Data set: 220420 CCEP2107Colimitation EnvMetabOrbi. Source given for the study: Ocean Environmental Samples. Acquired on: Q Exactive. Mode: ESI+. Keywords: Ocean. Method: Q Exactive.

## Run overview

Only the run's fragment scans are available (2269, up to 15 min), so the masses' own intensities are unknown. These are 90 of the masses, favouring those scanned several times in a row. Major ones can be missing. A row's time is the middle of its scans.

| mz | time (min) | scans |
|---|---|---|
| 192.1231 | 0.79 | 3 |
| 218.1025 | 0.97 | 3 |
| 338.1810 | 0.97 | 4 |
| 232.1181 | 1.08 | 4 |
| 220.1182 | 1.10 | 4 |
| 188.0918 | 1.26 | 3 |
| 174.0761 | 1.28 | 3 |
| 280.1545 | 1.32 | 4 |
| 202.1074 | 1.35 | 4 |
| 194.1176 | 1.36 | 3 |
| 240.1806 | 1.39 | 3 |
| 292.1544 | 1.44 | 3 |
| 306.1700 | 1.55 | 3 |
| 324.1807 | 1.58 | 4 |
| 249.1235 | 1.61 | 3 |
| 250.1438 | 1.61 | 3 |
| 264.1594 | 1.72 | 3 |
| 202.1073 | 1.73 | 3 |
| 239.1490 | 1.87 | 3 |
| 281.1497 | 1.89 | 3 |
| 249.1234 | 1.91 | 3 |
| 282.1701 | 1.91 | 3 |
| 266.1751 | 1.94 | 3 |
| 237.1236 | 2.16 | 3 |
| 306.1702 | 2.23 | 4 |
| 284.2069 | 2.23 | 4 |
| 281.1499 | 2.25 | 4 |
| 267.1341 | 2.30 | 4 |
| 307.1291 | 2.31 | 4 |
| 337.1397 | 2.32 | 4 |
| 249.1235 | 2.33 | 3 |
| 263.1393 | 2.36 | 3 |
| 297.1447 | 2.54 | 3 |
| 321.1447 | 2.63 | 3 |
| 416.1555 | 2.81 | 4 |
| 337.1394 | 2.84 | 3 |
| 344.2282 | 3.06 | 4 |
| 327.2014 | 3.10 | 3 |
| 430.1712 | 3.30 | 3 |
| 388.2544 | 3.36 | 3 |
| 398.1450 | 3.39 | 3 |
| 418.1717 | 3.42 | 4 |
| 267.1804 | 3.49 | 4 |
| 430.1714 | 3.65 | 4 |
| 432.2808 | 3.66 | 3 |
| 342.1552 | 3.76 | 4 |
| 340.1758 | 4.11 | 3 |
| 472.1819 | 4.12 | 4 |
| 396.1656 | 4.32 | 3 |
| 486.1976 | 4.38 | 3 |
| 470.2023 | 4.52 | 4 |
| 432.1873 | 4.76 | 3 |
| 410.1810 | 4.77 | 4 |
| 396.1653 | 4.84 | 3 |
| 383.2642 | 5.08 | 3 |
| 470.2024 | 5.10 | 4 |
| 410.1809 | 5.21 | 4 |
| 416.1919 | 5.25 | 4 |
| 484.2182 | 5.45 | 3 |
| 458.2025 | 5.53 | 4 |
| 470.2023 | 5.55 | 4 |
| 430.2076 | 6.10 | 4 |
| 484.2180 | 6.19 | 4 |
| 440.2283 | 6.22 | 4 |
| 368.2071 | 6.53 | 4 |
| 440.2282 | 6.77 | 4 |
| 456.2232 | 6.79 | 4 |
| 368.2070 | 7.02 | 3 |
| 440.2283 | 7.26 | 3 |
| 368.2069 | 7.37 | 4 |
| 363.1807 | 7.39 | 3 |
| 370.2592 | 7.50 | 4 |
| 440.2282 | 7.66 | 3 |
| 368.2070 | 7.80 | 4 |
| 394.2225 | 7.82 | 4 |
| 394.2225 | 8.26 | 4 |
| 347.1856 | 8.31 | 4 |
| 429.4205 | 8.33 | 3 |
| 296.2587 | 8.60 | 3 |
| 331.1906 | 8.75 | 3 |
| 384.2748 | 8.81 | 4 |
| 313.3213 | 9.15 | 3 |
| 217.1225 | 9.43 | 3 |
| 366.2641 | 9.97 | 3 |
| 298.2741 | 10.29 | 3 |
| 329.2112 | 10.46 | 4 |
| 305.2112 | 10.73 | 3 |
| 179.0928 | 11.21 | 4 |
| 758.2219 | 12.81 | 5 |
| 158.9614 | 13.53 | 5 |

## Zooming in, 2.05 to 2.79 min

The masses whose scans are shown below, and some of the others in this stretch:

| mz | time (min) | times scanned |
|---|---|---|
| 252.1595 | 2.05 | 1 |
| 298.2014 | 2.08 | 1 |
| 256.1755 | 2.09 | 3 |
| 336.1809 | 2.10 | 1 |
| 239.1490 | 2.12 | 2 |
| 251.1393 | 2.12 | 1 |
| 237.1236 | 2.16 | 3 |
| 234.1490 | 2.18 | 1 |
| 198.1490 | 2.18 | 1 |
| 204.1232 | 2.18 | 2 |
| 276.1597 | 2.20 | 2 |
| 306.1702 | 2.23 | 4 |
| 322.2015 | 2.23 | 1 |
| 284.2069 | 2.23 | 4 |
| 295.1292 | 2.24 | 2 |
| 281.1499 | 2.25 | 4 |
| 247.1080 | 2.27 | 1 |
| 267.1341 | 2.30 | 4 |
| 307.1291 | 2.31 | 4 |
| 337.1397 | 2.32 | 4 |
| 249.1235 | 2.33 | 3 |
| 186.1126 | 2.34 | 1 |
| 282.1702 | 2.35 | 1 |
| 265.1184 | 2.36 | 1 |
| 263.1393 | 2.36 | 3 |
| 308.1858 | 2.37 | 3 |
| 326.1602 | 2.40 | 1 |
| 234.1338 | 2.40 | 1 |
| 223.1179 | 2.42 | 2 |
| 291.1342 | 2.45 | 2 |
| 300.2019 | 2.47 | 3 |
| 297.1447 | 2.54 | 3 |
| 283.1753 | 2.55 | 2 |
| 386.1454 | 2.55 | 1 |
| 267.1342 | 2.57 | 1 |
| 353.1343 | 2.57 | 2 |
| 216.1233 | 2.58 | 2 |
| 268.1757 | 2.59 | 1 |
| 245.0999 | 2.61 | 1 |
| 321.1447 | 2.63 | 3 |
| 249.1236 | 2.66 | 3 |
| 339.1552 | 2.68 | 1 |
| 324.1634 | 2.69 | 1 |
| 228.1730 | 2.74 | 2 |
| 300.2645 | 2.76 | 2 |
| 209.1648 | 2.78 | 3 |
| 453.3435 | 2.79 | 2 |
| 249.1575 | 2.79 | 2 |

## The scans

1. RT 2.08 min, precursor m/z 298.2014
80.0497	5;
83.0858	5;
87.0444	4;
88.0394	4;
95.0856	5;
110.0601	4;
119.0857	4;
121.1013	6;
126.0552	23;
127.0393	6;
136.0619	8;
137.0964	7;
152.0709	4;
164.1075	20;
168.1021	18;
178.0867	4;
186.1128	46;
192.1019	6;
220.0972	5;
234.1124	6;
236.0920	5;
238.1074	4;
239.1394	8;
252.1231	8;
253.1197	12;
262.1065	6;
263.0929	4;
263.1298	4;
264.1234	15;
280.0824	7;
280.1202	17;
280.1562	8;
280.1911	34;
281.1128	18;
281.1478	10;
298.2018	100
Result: Ion formula C16H28NO4+; adduct and structure open. A better scan would help confirm this.
Annotated peaks:
80.0497 C5H6N+
83.0858 C6H11+
87.0444 C4H7O2+
88.0394 C3H6NO2+
95.0856 C7H11+
110.0601 C6H8NO+
119.0857 C9H11+
121.1013 C9H13+
126.0552 C6H8NO2+
127.0393 C6H7O3+
137.0964 C9H13O+
152.0709 C8H10NO2+
164.1075 C10H14NO+
168.1021 C9H14NO2+
186.1128 C9H16NO3+
280.1911 C16H26NO3+
298.2018 precursor

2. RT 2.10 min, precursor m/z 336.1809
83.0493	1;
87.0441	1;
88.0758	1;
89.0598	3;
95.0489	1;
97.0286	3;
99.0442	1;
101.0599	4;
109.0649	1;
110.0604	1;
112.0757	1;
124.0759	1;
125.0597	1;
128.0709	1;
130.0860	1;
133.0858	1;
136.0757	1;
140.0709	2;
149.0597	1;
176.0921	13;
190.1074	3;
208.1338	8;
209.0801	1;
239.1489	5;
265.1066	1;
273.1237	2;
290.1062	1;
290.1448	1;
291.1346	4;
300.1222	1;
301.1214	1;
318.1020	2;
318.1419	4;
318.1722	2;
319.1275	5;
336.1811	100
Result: Ion formula probably C18H26NO5+. The call may need more than this one scan.
Annotated peaks:
83.0493 C5H7O+
87.0441 C4H7O2+
95.0489 C6H7O+
97.0286 C5H5O2+
99.0442 C5H7O2+
101.0599 C5H9O2+
109.0649 C7H9O+
125.0597 C7H9O2+
149.0597 C9H9O2+
176.0921 C7H14NO4+
190.1074 C8H16NO4+
208.1338 C12H18NO2+
209.0801 C11H13O4+
265.1066 C14H17O5+
336.1811 precursor

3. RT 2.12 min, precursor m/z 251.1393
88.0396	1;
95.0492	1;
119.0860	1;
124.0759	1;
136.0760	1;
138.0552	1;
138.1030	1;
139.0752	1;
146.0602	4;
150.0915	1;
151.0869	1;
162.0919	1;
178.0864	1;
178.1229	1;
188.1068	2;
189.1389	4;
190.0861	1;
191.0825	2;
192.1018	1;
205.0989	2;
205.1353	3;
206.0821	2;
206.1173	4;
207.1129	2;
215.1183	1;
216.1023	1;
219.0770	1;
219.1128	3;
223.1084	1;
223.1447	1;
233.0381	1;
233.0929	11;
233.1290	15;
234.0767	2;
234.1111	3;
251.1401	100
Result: Likely formula C13H18N2O3 ([M+H]+, ion C13H19N2O3+).
Annotated peaks:
88.0396 C3H6NO2+
95.0492 C6H7O+
119.0860 C9H11+
124.0759 C7H10NO+
136.0760 C8H10NO+
138.0552 C7H8NO2+
139.0752 C8H11O2+
146.0602 C9H8NO+
150.0915 C9H12NO+
151.0869 C8H11N2O+
162.0919 C10H12NO+
178.0864 C10H12NO2+
178.1229 C11H16NO+
188.1068 C12H14NO+
189.1389 C12H17N2+
190.0861 C11H12NO2+
191.0825 C10H11N2O2+
192.1018 C11H14NO2+
206.0821 C11H12NO3+
206.1173 C12H16NO2+
207.1129 C11H15N2O2+
215.1183 C13H15N2O+
216.1023 C13H14NO2+
219.1128 C12H15N2O2+
223.1084 C11H15N2O3+
223.1447 C12H19N2O2+
233.1290 C13H17N2O2+
251.1401 precursor

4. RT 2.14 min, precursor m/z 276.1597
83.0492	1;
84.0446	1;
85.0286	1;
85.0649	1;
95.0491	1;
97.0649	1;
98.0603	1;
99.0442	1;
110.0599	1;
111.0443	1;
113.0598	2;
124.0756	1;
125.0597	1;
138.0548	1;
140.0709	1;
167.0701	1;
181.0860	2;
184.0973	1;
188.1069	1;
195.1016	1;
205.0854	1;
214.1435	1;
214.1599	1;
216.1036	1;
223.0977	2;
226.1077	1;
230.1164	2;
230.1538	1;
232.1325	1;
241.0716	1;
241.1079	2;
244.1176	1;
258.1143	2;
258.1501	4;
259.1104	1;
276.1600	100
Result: Ion formula C16H22NO3+; adduct and structure open.
Annotated peaks:
83.0492 C5H7O+
84.0446 C4H6NO+
85.0286 C4H5O2+
85.0649 C5H9O+
95.0491 C6H7O+
97.0649 C6H9O+
98.0603 C5H8NO+
99.0442 C5H7O2+
110.0599 C6H8NO+
111.0443 C6H7O2+
113.0598 C6H9O2+
124.0756 C7H10NO+
125.0597 C7H9O2+
138.0548 C7H8NO2+
140.0709 C7H10NO2+
167.0701 C9H11O3+
181.0860 C10H13O3+
184.0973 C9H14NO3+
188.1069 C12H14NO+
195.1016 C11H15O3+
205.0854 C12H13O3+
214.1599 C15H20N+
230.1538 C15H20NO+
232.1325 C14H18NO2+
276.1600 precursor

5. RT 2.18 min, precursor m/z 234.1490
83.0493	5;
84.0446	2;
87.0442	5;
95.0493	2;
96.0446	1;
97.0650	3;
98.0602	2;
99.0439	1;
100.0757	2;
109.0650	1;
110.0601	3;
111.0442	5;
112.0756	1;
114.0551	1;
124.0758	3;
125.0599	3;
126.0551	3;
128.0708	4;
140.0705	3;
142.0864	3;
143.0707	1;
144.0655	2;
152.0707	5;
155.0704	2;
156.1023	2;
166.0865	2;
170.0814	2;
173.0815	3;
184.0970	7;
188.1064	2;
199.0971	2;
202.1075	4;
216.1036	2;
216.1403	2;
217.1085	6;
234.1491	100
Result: Ion formula C14H20NO2+; adduct and structure open.
Annotated peaks:
83.0493 C5H7O+
84.0446 C4H6NO+
87.0442 C4H7O2+
95.0493 C6H7O+
96.0446 C5H6NO+
97.0650 C6H9O+
98.0602 C5H8NO+
99.0439 C5H7O2+
100.0757 C5H10NO+
109.0650 C7H9O+
110.0601 C6H8NO+
111.0442 C6H7O2+
112.0756 C6H10NO+
114.0551 C5H8NO2+
124.0758 C7H10NO+
125.0599 C7H9O2+
126.0551 C6H8NO2+
128.0708 C6H10NO2+
140.0705 C7H10NO2+
142.0864 C7H12NO2+
152.0707 C8H10NO2+
156.1023 C8H14NO2+
166.0865 C9H12NO2+
188.1064 C12H14NO+
234.1491 precursor

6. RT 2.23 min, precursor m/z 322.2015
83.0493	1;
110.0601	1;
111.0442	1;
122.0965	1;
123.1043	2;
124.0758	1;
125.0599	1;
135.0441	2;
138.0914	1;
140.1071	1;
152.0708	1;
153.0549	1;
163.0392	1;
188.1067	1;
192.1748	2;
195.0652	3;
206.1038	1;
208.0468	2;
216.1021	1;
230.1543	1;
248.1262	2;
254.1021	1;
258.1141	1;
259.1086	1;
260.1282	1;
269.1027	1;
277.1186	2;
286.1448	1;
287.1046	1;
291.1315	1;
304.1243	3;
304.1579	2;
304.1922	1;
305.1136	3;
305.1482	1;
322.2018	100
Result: Ion formula probably C18H28NO4+.

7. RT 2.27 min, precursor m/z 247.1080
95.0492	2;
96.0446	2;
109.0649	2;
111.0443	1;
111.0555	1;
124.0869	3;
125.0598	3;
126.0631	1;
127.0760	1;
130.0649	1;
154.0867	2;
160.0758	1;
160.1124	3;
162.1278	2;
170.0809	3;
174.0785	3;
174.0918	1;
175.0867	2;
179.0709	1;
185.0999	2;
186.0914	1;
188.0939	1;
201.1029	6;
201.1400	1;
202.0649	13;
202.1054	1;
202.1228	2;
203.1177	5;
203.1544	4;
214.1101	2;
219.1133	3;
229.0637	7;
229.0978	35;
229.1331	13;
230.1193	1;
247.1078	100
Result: Likely formula C13H14N2O3 ([M+H]+, ion C13H15N2O3+). A better scan would help confirm this.
Annotated peaks:
95.0492 C6H7O+
96.0446 C5H6NO+
109.0649 C7H9O+
111.0443 C6H7O2+
125.0598 C7H9O2+
130.0649 C9H8N+
154.0867 C8H12NO2+
160.1124 C11H14N+
170.0809 C8H12NO3+
175.0867 C10H11N2O+
201.1029 C12H13N2O+
203.1177 C12H15N2O+
219.1133 C12H15N2O2+
229.0978 C13H13N2O2+
247.1078 precursor

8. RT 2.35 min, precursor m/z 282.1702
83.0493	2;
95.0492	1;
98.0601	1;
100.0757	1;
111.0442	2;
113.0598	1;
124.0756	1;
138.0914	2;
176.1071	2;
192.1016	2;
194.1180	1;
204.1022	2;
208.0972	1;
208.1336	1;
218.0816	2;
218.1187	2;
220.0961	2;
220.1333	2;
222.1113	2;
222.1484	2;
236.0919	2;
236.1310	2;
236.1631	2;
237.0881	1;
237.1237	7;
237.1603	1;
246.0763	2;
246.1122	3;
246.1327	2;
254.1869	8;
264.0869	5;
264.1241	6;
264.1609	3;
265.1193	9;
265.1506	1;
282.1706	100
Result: Ion formula C15H24NO4+; adduct and structure open. A better scan would help confirm this.

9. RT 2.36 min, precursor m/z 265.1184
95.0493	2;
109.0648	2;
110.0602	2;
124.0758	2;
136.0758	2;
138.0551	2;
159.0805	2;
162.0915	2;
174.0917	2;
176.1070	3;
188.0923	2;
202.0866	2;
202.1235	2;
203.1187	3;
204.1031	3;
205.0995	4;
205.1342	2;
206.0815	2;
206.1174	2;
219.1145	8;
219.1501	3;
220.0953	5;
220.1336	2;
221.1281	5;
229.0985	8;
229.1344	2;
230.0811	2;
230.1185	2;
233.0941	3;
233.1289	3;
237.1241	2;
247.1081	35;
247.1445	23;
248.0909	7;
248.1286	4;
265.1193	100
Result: Ion formula C13H17N2O4+; adduct and structure open.

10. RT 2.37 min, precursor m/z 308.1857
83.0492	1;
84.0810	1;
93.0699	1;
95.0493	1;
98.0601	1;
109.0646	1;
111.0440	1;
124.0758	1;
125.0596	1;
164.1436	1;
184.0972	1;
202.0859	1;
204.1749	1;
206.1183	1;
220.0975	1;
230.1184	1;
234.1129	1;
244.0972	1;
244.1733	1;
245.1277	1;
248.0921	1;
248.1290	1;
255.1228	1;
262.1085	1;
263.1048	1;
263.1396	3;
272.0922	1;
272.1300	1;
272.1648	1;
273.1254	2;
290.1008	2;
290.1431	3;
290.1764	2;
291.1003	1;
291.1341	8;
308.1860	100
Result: Ion formula probably C17H26NO4+. A better scan would help confirm this.

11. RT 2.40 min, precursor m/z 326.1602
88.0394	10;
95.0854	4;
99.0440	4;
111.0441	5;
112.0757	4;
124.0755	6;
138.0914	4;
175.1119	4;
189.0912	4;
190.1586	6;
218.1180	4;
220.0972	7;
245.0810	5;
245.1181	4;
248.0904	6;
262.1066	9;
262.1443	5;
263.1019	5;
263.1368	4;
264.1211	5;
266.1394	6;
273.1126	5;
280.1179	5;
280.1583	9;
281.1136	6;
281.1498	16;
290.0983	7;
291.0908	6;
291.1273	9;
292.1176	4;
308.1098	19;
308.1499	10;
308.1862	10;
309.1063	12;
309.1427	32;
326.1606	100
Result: Ion formula C16H24NO6+; adduct and structure open. A better scan would help confirm this.

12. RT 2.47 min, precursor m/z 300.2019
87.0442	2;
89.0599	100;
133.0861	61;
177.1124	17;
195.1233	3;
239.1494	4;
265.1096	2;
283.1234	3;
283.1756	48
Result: [M+NH4]+ of C12H26O7: Hexaethylene glycol, OCCOCCOCCOCCOCCOCCO.
Annotated peaks:
89.0599 C4H9O2+ (piece *CCOCCO)
133.0861 C6H13O3+ (piece *CCOCCOCCO)
239.1494 C10H23O6+ (piece *OCCOCCOCCOCCOCCO)
283.1756 C12H27O7+
Ranked candidates for C12H26O7 [M+NH4]+:
Hexaethylene glycol, OCCOCCOCCOCCOCCOCCO, p=0.95
other, p=0.05

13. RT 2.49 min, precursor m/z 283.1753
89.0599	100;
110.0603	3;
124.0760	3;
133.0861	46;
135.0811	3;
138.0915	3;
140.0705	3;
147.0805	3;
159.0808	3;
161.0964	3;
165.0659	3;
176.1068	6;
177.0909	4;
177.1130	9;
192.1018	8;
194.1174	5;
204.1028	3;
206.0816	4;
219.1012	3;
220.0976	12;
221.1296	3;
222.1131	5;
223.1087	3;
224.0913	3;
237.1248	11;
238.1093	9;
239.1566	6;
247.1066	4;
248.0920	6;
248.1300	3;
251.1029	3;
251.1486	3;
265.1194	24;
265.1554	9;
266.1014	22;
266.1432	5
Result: Elutes with scan 12, and together they fit one molecule, C12H26O7, as [M+NH4]+ there and [M+H]+ here. Going by this scan only: Fragments with one fitting formula: 133.0861 C6H13O3+, 89.0599 C4H9O2+. Often a marker: 133.0861 (polyethylene glycol unit), 89.0599 (polyethylene glycol unit); isomers are possible. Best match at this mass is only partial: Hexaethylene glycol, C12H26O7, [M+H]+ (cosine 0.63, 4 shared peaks).

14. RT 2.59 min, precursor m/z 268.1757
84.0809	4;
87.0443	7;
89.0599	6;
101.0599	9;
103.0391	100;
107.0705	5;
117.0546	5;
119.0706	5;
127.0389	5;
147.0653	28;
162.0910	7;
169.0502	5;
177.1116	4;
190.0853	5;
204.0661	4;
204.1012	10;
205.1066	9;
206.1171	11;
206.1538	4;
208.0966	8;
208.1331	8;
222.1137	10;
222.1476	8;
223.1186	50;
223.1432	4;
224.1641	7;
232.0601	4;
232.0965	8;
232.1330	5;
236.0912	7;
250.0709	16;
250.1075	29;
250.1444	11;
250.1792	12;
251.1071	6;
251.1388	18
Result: Likely formula C11H22O6 ([M+NH4]+, ion C11H26NO6+).
Annotated peaks:
87.0443 C4H7O2+
89.0599 C4H9O2+
101.0599 C5H9O2+
103.0391 C4H7O3+
107.0705 C4H11O3+
117.0546 C5H9O3+
119.0706 C5H11O3+
127.0389 C6H7O3+
147.0653 C6H11O4+
177.1116 C8H17O4+
205.1066 C9H17O5+
223.1186 C9H19O6+

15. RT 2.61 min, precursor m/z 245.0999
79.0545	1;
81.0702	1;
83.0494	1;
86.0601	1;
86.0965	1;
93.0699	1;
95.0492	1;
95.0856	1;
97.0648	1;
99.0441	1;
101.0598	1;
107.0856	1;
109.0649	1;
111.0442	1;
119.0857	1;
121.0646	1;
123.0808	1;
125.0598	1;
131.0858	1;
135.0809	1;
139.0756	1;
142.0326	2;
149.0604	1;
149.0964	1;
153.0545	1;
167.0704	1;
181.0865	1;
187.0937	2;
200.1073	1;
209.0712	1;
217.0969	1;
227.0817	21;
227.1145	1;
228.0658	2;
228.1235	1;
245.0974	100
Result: Fragments with one fitting formula: 153.0545 C8H9O3+, 109.0649 C7H9O+, 83.0494 C5H7O+.

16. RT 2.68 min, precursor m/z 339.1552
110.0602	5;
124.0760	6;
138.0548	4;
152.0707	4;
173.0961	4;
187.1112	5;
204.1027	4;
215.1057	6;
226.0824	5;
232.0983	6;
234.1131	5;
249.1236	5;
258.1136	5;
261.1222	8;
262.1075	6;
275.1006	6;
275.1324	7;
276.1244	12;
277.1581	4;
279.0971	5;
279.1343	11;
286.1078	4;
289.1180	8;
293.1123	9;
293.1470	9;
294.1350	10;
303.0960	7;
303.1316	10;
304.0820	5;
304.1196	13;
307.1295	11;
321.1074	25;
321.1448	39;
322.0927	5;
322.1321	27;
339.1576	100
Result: Mass differences fit H2O to 321.1448, CH4O to 307.1295, CH3NO to 294.1350, C2H4O2 to 279.1343. Fragments with one fitting formula: 152.0707 C8H10NO2+, 138.0548 C7H8NO2+, 124.0760 C7H10NO+, 110.0602 C6H8NO+.

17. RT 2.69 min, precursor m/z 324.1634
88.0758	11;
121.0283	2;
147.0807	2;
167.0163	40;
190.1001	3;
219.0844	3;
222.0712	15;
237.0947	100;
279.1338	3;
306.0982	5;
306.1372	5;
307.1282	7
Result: Ion formula probably C17H26NO3S+.
Annotated peaks:
88.0758 C4H10NO+
167.0163 C8H7O2S+
222.0712 C12H14O2S+•
237.0947 C13H17O2S+
Ranked candidates for C17H25NO3S [M+H]+:
CS(=O)c1ccc(C(=O)CCC(C)(C)N2CCOCC2)cc1 (in silico), p=0.14
other, p=0.86

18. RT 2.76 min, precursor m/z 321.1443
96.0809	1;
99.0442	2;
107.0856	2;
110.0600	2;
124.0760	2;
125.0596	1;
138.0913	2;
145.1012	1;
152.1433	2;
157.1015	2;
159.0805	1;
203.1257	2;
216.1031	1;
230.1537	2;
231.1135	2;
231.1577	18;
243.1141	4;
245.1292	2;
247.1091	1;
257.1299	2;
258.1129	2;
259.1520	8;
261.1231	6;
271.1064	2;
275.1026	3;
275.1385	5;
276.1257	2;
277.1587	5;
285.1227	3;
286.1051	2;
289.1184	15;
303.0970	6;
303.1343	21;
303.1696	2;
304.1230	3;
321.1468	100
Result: Mass differences fit H2O to 303.1343, CH4O to 289.1184, CH2O2 to 275.1385, C2H4O2 to 261.1231. Fragments with one fitting formula: 157.1015 C12H13+, 152.1433 C10H18N+, 145.1012 C11H13+, 138.0913 C8H12NO+, 125.0596 C7H9O2+, 124.0760 C7H10NO+, 110.0600 C6H8NO+, 107.0856 C8H11+, 99.0442 C5H7O2+, 96.0809 C6H10N+.

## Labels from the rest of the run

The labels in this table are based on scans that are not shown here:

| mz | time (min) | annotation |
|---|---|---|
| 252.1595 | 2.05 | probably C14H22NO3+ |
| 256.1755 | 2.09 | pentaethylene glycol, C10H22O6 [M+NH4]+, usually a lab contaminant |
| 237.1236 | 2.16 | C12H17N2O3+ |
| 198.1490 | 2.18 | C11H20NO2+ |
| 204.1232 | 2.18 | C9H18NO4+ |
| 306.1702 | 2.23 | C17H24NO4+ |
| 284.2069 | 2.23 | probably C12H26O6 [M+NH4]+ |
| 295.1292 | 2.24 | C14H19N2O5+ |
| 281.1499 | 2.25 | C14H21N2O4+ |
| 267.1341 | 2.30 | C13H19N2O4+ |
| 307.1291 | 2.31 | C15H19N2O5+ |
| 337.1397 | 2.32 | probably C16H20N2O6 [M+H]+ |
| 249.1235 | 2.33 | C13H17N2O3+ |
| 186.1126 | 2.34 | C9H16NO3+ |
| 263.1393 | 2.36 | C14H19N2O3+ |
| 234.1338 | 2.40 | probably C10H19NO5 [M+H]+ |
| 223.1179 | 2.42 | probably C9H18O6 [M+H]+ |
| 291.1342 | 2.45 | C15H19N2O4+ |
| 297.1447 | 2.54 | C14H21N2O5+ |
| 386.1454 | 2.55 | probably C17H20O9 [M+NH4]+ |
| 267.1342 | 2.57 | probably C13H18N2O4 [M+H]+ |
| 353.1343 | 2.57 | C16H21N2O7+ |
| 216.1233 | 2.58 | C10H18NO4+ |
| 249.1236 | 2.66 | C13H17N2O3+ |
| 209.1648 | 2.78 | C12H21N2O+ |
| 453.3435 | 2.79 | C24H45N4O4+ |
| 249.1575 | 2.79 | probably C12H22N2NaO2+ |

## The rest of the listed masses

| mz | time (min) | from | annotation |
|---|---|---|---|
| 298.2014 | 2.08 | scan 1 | probably C16H28NO4+ |
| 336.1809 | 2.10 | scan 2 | tentatively C18H26NO5+ |
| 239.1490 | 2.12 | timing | probably [M+H]+ of the molecule that gives 256.1755 (pentaethylene glycol), usually a lab contaminant |
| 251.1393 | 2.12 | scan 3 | probably C13H18N2O3 [M+H]+ |
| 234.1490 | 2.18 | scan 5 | C14H20NO2+ |
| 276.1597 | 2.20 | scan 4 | C16H22NO3+ |
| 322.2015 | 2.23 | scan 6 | tentatively C18H28NO4+ |
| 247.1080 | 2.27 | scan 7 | probably C13H14N2O3 [M+H]+ |
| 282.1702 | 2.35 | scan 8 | probably C15H24NO4+ |
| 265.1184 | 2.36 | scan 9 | probably C13H17N2O4+ |
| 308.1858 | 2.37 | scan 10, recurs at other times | tentatively C17H26NO4+ (perhaps background, or a peak's tail) |
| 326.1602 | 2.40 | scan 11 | probably C16H24NO6+ |
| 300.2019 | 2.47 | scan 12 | Hexaethylene glycol, C12H26O7 [M+NH4]+, usually a lab contaminant |
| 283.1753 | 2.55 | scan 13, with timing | probably [M+H]+ of the molecule that gives 300.2019 (Hexaethylene glycol), usually a lab contaminant |
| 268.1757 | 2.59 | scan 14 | probably C11H22O6 [M+NH4]+ |
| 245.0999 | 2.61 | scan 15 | unknown |
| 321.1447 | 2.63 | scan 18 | unknown |
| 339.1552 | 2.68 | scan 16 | unknown |
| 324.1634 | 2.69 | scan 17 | tentatively C17H26NO3S+ |
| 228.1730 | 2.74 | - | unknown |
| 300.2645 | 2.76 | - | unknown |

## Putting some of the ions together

- At 2.09 min, 2 masses probably come from one molecule, pentaethylene glycol (C10H22O6), usually a lab contaminant: 256.1755 [M+NH4]+ and 239.1490 [M+H]+.
- At 2.47 min, 2 masses probably come from one molecule, Hexaethylene glycol (C12H26O7), usually a lab contaminant: 300.2019 [M+NH4]+ and 283.1753 [M+H]+.